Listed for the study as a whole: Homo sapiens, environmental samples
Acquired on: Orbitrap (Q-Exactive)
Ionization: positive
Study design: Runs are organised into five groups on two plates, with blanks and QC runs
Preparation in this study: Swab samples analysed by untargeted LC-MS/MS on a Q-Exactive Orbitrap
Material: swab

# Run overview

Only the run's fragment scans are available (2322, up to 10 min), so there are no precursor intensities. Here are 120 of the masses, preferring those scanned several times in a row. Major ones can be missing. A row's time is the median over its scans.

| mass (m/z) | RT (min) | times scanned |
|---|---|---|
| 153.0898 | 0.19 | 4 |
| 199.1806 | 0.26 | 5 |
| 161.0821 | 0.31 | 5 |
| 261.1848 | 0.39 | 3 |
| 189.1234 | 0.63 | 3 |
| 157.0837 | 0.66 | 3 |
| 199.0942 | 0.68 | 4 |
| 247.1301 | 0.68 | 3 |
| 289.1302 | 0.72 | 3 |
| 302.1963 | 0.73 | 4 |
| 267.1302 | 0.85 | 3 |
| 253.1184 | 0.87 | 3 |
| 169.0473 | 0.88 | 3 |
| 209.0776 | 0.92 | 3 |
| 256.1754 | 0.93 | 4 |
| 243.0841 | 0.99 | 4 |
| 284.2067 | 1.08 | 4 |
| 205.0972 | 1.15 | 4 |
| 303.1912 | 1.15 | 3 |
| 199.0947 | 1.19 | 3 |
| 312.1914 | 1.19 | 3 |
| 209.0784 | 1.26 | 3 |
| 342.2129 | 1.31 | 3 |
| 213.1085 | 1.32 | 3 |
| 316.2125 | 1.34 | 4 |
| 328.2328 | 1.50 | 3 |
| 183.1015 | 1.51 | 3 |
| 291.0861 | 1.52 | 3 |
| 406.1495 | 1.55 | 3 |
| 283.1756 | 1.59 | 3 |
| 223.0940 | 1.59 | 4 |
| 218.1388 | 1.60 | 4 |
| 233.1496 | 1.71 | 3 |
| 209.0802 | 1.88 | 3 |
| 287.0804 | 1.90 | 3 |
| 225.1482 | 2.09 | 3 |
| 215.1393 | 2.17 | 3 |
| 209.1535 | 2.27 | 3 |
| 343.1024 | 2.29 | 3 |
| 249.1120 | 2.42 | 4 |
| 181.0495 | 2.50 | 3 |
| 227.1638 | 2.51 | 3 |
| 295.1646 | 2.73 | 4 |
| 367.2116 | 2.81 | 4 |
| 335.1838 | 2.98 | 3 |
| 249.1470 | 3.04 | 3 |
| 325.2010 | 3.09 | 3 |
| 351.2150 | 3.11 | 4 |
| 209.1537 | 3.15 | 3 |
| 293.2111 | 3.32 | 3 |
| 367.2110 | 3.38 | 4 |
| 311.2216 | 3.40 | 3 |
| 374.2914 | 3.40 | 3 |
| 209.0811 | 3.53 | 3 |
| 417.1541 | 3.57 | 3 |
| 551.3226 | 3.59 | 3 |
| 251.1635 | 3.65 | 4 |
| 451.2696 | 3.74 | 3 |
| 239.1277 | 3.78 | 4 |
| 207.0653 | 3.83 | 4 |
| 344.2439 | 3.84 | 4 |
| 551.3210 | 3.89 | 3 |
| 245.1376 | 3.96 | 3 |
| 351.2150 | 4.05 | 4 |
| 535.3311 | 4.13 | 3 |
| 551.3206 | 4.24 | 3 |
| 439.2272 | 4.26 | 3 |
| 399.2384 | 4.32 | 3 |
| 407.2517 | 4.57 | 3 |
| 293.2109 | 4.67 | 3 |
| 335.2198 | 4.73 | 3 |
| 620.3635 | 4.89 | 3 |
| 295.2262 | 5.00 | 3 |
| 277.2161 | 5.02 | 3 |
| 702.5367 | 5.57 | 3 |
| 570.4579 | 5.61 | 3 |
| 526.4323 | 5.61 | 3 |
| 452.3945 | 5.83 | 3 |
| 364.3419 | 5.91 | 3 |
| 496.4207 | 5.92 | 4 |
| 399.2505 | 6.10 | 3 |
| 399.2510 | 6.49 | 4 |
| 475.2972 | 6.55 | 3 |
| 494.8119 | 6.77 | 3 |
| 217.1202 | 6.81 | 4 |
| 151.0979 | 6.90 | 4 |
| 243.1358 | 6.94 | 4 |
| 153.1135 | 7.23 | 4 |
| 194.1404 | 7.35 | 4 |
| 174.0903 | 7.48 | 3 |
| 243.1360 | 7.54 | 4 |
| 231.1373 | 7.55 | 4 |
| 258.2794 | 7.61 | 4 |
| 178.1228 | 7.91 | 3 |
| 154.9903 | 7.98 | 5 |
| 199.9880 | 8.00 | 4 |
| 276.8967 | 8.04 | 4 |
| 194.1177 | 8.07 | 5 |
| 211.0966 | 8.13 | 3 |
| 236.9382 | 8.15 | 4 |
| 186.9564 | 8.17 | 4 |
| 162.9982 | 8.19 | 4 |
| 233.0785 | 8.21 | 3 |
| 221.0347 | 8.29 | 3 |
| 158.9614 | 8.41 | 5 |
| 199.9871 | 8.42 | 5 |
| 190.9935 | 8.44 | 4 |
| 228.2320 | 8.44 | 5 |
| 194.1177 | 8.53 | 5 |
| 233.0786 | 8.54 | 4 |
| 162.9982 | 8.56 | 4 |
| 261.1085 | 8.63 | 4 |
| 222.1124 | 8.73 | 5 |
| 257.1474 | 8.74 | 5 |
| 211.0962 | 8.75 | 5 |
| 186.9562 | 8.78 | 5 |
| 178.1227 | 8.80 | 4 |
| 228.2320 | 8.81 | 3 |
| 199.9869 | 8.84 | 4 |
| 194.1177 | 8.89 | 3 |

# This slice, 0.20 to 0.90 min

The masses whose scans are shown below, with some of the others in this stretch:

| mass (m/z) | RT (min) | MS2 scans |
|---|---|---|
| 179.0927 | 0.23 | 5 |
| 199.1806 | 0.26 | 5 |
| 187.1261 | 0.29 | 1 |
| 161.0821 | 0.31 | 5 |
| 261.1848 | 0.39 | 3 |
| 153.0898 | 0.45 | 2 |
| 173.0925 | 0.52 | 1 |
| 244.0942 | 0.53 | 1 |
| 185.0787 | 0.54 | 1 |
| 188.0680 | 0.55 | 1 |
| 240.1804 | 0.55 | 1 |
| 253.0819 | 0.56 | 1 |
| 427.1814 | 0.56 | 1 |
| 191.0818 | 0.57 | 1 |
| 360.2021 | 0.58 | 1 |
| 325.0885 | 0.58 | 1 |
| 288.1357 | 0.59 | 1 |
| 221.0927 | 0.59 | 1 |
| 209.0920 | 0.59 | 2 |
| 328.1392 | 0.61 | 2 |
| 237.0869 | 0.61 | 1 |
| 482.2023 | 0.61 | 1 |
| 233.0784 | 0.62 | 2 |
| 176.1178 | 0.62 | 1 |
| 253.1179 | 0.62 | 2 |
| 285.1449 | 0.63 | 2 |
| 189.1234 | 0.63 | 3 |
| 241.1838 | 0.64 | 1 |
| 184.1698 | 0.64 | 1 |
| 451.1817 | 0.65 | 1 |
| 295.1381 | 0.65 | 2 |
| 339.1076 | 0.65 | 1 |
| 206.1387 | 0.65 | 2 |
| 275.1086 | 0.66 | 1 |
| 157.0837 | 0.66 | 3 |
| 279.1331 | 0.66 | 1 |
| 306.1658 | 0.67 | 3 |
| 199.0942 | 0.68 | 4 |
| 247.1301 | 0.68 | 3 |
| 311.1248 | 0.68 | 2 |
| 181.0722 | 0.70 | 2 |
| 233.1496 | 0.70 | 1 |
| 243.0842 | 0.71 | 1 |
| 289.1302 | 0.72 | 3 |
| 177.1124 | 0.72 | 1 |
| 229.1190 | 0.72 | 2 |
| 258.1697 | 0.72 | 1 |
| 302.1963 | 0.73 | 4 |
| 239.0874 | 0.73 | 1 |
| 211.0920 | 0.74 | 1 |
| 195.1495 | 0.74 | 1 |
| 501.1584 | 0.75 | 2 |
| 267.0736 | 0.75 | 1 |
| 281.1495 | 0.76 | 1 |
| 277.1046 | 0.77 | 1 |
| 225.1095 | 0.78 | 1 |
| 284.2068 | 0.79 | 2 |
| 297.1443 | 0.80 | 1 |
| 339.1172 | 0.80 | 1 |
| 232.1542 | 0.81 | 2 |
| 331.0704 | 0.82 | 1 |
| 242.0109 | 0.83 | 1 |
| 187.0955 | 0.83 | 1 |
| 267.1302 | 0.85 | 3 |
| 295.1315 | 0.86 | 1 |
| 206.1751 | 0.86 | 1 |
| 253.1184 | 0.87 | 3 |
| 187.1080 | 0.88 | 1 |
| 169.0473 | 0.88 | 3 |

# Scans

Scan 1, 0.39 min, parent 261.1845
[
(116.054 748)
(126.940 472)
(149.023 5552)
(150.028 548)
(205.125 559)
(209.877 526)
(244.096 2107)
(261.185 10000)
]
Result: Best ion formula, uncertain: C17H25O2+. This scan alone may not settle the call.

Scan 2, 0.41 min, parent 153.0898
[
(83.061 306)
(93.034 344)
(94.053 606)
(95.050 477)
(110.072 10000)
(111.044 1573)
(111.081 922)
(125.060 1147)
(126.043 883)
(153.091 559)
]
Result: Ion C9H13O2+, likely [M+H]+ of C9H12O2; structure open.

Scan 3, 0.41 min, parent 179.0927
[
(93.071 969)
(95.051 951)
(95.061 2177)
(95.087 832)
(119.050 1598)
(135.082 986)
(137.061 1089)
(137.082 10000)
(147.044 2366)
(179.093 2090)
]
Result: Best ion formula, uncertain: C8H11N4O+. This scan alone may not settle the call.
Peak assignments:
179.093 C8H11N4O+ (precursor)
137.082 C6H9N4+ loss of C2H2O
95.061 C5H7N2+ loss of C3H4N2O

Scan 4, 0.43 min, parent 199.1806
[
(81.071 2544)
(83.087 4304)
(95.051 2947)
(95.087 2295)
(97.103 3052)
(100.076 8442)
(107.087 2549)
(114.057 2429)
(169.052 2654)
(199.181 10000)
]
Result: Best ion formula, uncertain: C11H23N2O+. Another ion of the same compound would help confirm this.

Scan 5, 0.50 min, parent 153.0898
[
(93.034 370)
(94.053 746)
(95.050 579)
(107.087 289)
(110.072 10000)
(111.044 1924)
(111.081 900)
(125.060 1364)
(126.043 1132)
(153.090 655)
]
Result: Ion C9H13O2+, likely [M+H]+ of C9H12O2; structure open.

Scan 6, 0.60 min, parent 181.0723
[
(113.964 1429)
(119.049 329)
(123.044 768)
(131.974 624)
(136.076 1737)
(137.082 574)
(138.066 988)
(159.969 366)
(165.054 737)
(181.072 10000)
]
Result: Best ion formula, uncertain: C7H9N4O2+.

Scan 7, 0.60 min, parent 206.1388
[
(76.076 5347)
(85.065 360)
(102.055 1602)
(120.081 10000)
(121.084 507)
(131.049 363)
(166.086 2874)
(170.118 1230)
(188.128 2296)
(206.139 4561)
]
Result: [M+H]+ of C9H19NO4, probably Dexpanthenol, CC(C)(CO)C(O)C(=O)NCCCO.
Peak assignments:
206.139 C9H20NO4+ (precursor)
188.128 C9H18NO3+ loss of H2O
170.118 C9H16NO2+ loss of 2 H2O
120.081 C8H10N+
102.055 C4H8NO2+ (piece *C(=O)NCCCO)
76.076 C3H10NO+ loss of C6H10O3
Candidates for C9H19NO4 [M+H]+, with the chance of each:
Dexpanthenol, CC(C)(CO)C(O)C(=O)NCCCO, p=0.74
other, p=0.26

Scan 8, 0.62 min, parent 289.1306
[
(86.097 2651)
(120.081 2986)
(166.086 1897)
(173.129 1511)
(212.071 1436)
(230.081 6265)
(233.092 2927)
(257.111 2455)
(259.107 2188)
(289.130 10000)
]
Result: Ion C14H17N4O3+, likely [M+H]+ of C14H16N4O3; structure open.
Peak assignments:
289.130 C14H17N4O3+ (precursor)
233.092 C12H13N2O3+ loss of C2H4N2
230.081 C13H12NO3+ loss of CH5N3
212.071 C13H10NO2+ loss of CH7N3O
166.086 C9H12NO2+ loss of C5H5N3O
120.081 C8H10N+ loss of C6H7N3O3
86.097 C5H12N+

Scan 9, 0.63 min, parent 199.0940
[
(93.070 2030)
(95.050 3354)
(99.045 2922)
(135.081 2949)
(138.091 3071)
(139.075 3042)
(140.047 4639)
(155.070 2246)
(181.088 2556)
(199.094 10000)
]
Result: No annotation.

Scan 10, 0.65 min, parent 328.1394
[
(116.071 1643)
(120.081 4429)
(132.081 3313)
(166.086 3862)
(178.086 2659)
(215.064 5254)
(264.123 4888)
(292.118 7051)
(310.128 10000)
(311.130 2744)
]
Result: Ion C15H22NO7+, likely [M+H]+ of C15H21NO7; structure open.
Peak assignments:
310.128 C15H20NO6+ loss of H2O
292.118 C15H18NO5+ loss of 2 H2O
264.123 C14H18NO4+ loss of CH2O2 + H2O
178.086 C10H12NO2+ loss of C5H10O5
166.086 C9H12NO2+ loss of C6H10O5
132.081 C9H10N+ loss of C6H12O7
120.081 C8H10N+
116.071 C5H10NO2+

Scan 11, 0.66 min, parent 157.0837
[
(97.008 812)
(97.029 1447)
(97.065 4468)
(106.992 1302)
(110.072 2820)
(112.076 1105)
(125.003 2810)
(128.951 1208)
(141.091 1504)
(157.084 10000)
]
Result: Best ion formula, uncertain: C6H14NaO3+. The call may need more than this one scan.

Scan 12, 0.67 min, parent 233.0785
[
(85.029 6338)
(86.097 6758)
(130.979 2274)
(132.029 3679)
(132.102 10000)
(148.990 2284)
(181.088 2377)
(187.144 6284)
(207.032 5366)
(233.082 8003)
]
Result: Small ions: 86.097 C5H12N+, 85.029 C4H5O2+. Commonly read as 86.097 (leucine or isoleucine immonium), though other structures fit.

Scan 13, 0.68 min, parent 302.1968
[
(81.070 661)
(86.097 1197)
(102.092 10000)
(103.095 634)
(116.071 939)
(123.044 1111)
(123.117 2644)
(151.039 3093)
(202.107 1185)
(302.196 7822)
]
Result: Best ion formula, uncertain: C15H28NO5+.
Peak assignments:
302.196 C15H28NO5+ (precursor)
202.107 C9H16NO4+ loss of C6H12O
151.039 C8H7O3+
123.117 C9H15+ loss of C6H13NO5
123.044 C7H7O2+
116.071 C5H10NO2+ loss of C10H18O3
102.092 C5H12NO+
86.097 C5H12N+
81.070 C6H9+
Candidates for C15H27NO5 [M+H]+, with the chance of each:
CC1(C)CC(O)CC(C)(C)N1CCOC(=O)CCC(=O)O, p=0.41
CC1(C)CC(OC(=O)CCC(=O)O)CC(C)(C)N1CCO, p=0.08
other, p=0.51

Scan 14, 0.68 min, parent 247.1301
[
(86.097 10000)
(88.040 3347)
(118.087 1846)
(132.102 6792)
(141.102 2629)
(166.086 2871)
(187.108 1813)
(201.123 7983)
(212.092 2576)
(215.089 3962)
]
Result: Ion C10H19N2O5+, likely [M+H]+ of C10H18N2O5; structure open. Class: Carboxylic acids and derivatives.
Peak assignments:
212.092 C10H14NO4+ loss of H2O + NH3
201.123 C9H17N2O3+ loss of CH2O2
187.108 C8H15N2O3+ loss of C2H4O2
166.086 C9H12NO2+
141.102 C7H13N2O+ loss of C3H6O4
132.102 C6H14NO2+ loss of C4H5NO3
118.087 C5H12NO2+ loss of C5H7NO3
88.040 C3H6NO2+ loss of C7H13NO3
86.097 C5H12N+ loss of C5H7NO5

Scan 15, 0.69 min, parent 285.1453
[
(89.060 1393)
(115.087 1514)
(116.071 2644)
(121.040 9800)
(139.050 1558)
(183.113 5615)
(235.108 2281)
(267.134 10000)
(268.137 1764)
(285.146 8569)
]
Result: Best ion formula, uncertain: C13H21N2O5+. May be an in-source fragment.
Peak assignments:
285.146 C13H21N2O5+ (precursor)
267.134 C13H19N2O4+ loss of H2O
235.108 C12H15N2O3+
183.113 C9H15N2O2+ loss of C4H6O3
139.050 C6H7N2O2+ loss of C7H14O3
121.040 C6H5N2O+ loss of C7H16O4
116.071 C5H10NO2+ loss of C8H11NO3
115.087 C5H11N2O+ loss of C8H10O4
89.060 C4H9O2+ loss of C9H12N2O3

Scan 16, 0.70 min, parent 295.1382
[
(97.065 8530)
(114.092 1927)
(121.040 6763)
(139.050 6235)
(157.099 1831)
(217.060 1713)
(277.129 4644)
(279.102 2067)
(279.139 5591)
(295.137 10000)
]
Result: Neutral losses: H2O to 277.129. Small ions: 139.050 C6H7N2O2+, 114.092 C6H12NO+, 97.065 C6H9O+.

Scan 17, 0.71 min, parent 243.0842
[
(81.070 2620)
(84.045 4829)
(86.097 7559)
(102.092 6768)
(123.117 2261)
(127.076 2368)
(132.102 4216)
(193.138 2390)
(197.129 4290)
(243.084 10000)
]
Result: Small ions: 127.076 C7H11O2+, 84.045 C4H6NO+, 81.070 C6H9+. Commonly read as 84.045 (glutamate or glutamine fragment), though other structures fit.

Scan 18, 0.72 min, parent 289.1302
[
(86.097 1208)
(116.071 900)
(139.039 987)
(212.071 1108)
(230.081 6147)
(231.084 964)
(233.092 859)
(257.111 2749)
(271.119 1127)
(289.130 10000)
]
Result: Ion C14H17N4O3+, likely [M+H]+ of C14H16N4O3; structure open. This scan alone may not settle the call.
Peak assignments:
289.130 C14H17N4O3+ (precursor)
271.119 C14H15N4O2+ loss of H2O
233.092 C12H13N2O3+ loss of C2H4N2
230.081 C13H12NO3+ loss of CH5N3
212.071 C13H10NO2+ loss of CH7N3O
139.039 C7H7O3+ loss of C7H10N4
116.071 C5H10NO2+ loss of C9H7N3O
86.097 C5H12N+

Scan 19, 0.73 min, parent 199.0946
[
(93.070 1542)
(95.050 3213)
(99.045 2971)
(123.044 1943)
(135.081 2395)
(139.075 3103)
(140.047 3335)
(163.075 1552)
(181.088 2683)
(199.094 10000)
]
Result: Small ions: 123.044 C7H7O2+.

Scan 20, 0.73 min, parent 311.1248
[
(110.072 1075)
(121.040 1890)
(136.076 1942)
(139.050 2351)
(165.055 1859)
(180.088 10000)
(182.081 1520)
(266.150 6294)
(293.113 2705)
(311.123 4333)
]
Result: Ion C14H19N2O6+, likely [M+H]+ of C14H18N2O6; structure open.

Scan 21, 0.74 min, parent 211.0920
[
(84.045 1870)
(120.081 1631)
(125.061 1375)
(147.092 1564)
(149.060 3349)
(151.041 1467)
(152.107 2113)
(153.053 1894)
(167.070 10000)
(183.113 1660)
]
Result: Small ions: 152.107 C9H14NO+, 120.081 C8H10N+, 84.045 C4H6NO+. Commonly read as 120.081 (phenylalanine immonium), 84.045 (glutamate or glutamine fragment), though other structures fit.

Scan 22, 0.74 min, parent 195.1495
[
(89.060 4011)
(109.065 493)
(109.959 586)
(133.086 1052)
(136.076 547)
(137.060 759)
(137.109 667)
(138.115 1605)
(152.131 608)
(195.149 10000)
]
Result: The ion is C11H19N2O+. This scan alone may not settle the call.

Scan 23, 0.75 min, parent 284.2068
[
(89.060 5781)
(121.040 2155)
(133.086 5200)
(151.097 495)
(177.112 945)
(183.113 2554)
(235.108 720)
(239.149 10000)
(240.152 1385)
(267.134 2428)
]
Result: Ion C12H30NO6+, likely [M+NH4]+ of C12H26O6; structure open. Class: Organooxygen compounds. This scan alone may not settle the call.
Peak assignments:
239.149 C10H23O6+ loss of C2H7N
151.097 C6H15O4+ loss of C6H15NO2
133.086 C6H13O3+
89.060 C4H9O2+
Candidates for C12H26O6 [M+NH4]+, with the chance of each:
3,6,9,12,15-Pentaoxaheptadecan-1-ol, CCOCCOCCOCCOCCOCCO, p=0.49
other, p=0.51

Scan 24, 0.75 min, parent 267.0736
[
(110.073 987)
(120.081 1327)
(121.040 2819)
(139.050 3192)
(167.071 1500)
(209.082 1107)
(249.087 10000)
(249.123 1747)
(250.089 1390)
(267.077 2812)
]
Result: Small ions: 139.050 C6H7N2O2+, 120.081 C8H10N+.

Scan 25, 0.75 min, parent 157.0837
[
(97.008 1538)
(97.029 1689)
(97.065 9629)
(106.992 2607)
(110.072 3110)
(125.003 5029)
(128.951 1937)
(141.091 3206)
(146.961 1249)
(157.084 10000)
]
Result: Best ion formula, uncertain: C6H14NaO3+. The call may need more than this one scan.

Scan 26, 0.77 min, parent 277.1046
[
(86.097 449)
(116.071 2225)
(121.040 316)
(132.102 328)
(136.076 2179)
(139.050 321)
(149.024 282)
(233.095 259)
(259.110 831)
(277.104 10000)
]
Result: Small ions: 139.050 C6H7N2O2+, 136.076 C8H10NO+, 132.102 C6H14NO2+, 116.071 C5H10NO2+, 86.097 C5H12N+. Commonly read as 136.076 (tyrosine immonium), 86.097 (leucine or isoleucine immonium), though other structures fit.

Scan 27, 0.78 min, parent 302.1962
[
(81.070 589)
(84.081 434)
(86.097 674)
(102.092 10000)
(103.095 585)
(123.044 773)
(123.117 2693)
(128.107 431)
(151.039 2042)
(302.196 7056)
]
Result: [M+H]+ of C15H27NO5, probably CC1(C)CC(OC(=O)CCC(=O)O)CC(C)(C)N1CCO.
Peak assignments:
302.196 C15H28NO5+ (precursor)
151.039 C8H7O3+
128.107 C7H14NO+ loss of C8H14O4
123.117 C9H15+ loss of C6H13NO5
123.044 C7H7O2+
102.092 C5H12NO+
86.097 C5H12N+
84.081 C5H10N+ tetrahydropyridinium (piperidine type)
81.070 C6H9+
Candidates for C15H27NO5 [M+H]+, with the chance of each:
CC1(C)CC(OC(=O)CCC(=O)O)CC(C)(C)N1CCO, p=0.71
other, p=0.29

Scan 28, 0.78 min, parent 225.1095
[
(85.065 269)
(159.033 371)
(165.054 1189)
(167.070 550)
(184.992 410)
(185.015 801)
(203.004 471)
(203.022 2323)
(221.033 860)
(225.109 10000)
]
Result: Best ion formula, uncertain: C10H18NaO4+. This scan alone may not settle the call.

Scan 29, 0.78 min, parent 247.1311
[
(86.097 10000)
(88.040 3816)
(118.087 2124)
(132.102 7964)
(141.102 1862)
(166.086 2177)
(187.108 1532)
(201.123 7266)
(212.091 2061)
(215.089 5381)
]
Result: Small ions: 118.087 C5H12NO2+, 88.040 C3H6NO2+, 86.097 C5H12N+. Commonly read as 86.097 (leucine or isoleucine immonium), though other structures fit.

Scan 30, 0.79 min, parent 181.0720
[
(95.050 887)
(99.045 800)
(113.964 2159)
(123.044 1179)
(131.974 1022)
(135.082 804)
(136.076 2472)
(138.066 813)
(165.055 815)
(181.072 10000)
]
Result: Best ion formula, uncertain: C7H9N4O2+.

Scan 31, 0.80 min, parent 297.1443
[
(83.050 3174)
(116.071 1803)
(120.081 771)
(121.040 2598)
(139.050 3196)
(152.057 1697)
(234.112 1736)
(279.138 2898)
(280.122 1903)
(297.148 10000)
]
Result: Small ions: 139.050 C6H7N2O2+, 120.081 C8H10N+, 116.071 C5H10NO2+, 83.050 C5H7O+. Commonly read as 120.081 (phenylalanine immonium), though other structures fit.

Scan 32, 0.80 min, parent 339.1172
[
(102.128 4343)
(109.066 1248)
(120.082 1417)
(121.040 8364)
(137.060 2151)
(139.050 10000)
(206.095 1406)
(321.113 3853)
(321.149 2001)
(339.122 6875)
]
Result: Small ions: 139.050 C6H7N2O2+, 102.128 C6H16N+.

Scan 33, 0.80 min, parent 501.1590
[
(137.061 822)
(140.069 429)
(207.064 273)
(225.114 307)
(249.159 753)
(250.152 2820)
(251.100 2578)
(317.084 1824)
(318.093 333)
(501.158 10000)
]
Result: Best ion formula, uncertain: C20H30NaO13+. This scan alone may not settle the call.

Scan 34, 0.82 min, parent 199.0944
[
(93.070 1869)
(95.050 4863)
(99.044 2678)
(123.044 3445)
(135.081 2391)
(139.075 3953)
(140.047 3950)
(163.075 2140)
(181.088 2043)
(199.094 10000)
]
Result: Small ions: 123.044 C7H7O2+.

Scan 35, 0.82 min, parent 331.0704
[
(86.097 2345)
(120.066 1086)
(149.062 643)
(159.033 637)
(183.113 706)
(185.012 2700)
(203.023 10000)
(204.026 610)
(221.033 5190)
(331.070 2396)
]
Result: Neutral losses: C6H10O4 to 185.012. Small ions: 120.066 C4H10NO3+, 86.097 C5H12N+. Commonly read as 86.097 (leucine or isoleucine immonium), though other structures fit.

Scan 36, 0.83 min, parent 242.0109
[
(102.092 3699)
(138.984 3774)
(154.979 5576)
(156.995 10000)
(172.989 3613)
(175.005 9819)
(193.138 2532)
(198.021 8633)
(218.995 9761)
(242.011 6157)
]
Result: Likely iron adduct ion: FeC8H12NO4+.

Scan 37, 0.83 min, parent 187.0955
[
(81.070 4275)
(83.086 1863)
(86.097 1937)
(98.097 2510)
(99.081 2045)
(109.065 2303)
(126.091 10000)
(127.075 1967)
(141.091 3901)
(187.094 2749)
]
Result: Neutral losses: CH2O2 to 141.091, C2H4O2 to 127.075. Small ions: 141.091 C8H13O2+, 127.075 C7H11O2+, 126.091 C7H12NO+, 109.065 C7H9O+, 99.081 C6H11O+, 83.086 C6H11+, 81.070 C6H9+.

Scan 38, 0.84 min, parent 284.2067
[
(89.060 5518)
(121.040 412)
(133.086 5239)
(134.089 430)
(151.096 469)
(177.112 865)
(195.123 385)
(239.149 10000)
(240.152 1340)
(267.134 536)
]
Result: Tentatively 3,6,9,12,15-Pentaoxaheptadecan-1-ol, CCOCCOCCOCCOCCOCCO (C12H26O6, [M+NH4]+). Class: Organooxygen compounds.
Peak assignments:
239.149 C10H23O6+ loss of C2H7N
151.096 C6H15O4+ loss of C6H15NO2
133.086 C6H13O3+
89.060 C4H9O2+
Candidates for C12H26O6 [M+NH4]+, with the chance of each:
3,6,9,12,15-Pentaoxaheptadecan-1-ol, CCOCCOCCOCCOCCOCCO, p=0.55
other, p=0.45

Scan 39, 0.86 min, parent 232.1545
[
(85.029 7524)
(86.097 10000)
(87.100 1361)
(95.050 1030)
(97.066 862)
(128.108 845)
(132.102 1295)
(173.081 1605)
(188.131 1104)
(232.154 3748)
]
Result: The ion is C11H22NO4+. This scan alone may not settle the call.
Peak assignments:
232.154 C11H22NO4+ (precursor)
173.081 C8H13O4+ loss of C3H9N
132.102 C6H14NO2+ loss of C5H8O2
95.050 C6H7O+
86.097 C5H12N+ loss of C6H10O4
85.029 C4H5O2+ loss of C7H17NO2

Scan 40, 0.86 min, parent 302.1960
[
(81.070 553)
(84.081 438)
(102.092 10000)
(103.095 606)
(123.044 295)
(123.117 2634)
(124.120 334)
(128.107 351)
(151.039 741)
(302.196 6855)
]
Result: [M+H]+ of C15H27NO5, probably CC1(C)CC(OC(=O)CCC(=O)O)CC(C)(C)N1CCO.
Peak assignments:
302.196 C15H28NO5+ (precursor)
151.039 C8H7O3+
123.117 C9H15+ loss of C6H13NO5
102.092 C5H12NO+
84.081 C5H10N+ tetrahydropyridinium (piperidine type)
81.070 C6H9+
Candidates for C15H27NO5 [M+H]+, with the chance of each:
CC1(C)CC(OC(=O)CCC(=O)O)CC(C)(C)N1CCO, p=0.71
other, p=0.29

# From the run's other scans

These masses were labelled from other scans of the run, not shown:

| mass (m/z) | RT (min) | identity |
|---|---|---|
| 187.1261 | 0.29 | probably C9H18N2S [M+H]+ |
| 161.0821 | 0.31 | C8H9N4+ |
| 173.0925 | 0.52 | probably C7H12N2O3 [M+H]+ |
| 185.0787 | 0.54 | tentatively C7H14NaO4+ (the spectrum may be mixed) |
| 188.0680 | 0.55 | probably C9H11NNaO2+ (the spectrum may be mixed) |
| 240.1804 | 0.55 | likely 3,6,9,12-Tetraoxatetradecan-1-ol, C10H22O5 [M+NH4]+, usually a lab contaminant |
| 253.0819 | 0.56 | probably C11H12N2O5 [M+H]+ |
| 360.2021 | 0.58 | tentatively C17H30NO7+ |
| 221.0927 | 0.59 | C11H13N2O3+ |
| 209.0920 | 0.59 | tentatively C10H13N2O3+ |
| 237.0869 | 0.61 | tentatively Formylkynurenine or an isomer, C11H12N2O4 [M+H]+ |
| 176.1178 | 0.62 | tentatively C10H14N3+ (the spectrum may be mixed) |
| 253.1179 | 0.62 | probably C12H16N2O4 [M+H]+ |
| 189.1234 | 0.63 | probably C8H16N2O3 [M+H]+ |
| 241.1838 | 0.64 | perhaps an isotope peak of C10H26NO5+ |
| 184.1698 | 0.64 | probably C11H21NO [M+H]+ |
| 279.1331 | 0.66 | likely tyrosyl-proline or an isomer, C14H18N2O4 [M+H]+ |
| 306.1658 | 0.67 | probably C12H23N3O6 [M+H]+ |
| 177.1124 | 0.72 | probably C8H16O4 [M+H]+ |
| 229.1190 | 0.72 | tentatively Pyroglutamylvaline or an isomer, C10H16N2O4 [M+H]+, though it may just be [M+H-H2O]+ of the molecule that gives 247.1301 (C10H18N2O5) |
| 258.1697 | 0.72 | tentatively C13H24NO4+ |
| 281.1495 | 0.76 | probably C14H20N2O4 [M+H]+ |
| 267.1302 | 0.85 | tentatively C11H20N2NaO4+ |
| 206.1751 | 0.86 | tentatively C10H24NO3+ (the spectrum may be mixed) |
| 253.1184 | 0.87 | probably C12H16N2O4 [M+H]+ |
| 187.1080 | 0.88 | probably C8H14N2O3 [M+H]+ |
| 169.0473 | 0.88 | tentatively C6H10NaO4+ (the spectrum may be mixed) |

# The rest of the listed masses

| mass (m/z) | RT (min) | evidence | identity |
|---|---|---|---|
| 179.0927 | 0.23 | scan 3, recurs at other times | tentatively C8H11N4O+ (perhaps background, or a peak's tail) |
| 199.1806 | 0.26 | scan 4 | tentatively C11H23N2O+ |
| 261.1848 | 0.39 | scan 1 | tentatively C17H25O2+ |
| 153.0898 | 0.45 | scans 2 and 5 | probably C9H12O2 [M+H]+ |
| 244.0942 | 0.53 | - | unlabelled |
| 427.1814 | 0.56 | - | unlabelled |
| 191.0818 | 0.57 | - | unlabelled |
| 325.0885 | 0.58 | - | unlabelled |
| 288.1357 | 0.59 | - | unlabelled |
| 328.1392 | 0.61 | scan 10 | probably C15H21NO7 [M+H]+ |
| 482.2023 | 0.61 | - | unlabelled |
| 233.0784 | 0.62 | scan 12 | unlabelled |
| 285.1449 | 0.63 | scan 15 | tentatively C13H21N2O5+ |
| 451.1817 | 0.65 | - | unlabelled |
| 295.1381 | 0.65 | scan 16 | unlabelled |
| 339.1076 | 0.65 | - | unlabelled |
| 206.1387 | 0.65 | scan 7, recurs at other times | likely Dexpanthenol, C9H19NO4 [M+H]+ (perhaps background, or a peak's tail) |
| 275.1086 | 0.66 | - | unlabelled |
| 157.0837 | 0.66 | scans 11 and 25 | tentatively C6H14NaO3+ |
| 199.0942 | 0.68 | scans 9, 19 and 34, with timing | probably [M+Na]+ of the molecule that gives 177.1124 (C8H16O4) |
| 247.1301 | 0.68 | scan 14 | probably C10H18N2O5 [M+H]+ |
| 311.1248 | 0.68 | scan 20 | probably C14H18N2O6 [M+H]+ |
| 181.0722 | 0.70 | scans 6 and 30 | tentatively C7H9N4O2+ |
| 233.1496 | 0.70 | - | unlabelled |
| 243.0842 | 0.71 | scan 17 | unlabelled |
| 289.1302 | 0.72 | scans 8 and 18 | probably C14H16N4O3 [M+H]+ |
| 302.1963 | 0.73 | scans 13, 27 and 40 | likely CC1(C)CC(OC(=O)CCC(=O)O)CC(C)(C)N1CCO, C15H27NO5 [M+H]+, usually a lab contaminant |
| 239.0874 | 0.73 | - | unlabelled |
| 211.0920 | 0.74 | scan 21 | unlabelled |
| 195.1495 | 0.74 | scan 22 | probably C11H19N2O+ |
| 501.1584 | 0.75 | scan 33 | tentatively C20H30NaO13+ |
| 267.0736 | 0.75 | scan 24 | unlabelled |
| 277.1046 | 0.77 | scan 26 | unlabelled |
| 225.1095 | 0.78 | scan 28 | tentatively C10H18NaO4+ |
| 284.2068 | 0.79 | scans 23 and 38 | tentatively 3,6,9,12,15-Pentaoxaheptadecan-1-ol, C12H26O6 [M+NH4]+, usually a lab contaminant |
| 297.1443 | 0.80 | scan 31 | unlabelled |
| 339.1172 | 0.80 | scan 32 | unlabelled |
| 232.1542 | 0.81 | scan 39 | probably C11H22NO4+ |
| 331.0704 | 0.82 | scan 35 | unlabelled |
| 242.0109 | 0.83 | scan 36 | probably an iron adduct ion |
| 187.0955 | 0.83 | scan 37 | unlabelled |
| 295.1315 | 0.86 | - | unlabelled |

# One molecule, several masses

- At 0.72 min, 2 masses probably come from one molecule, C8H16O4: 177.1124 [M+H]+ and 199.0942 [M+Na]+.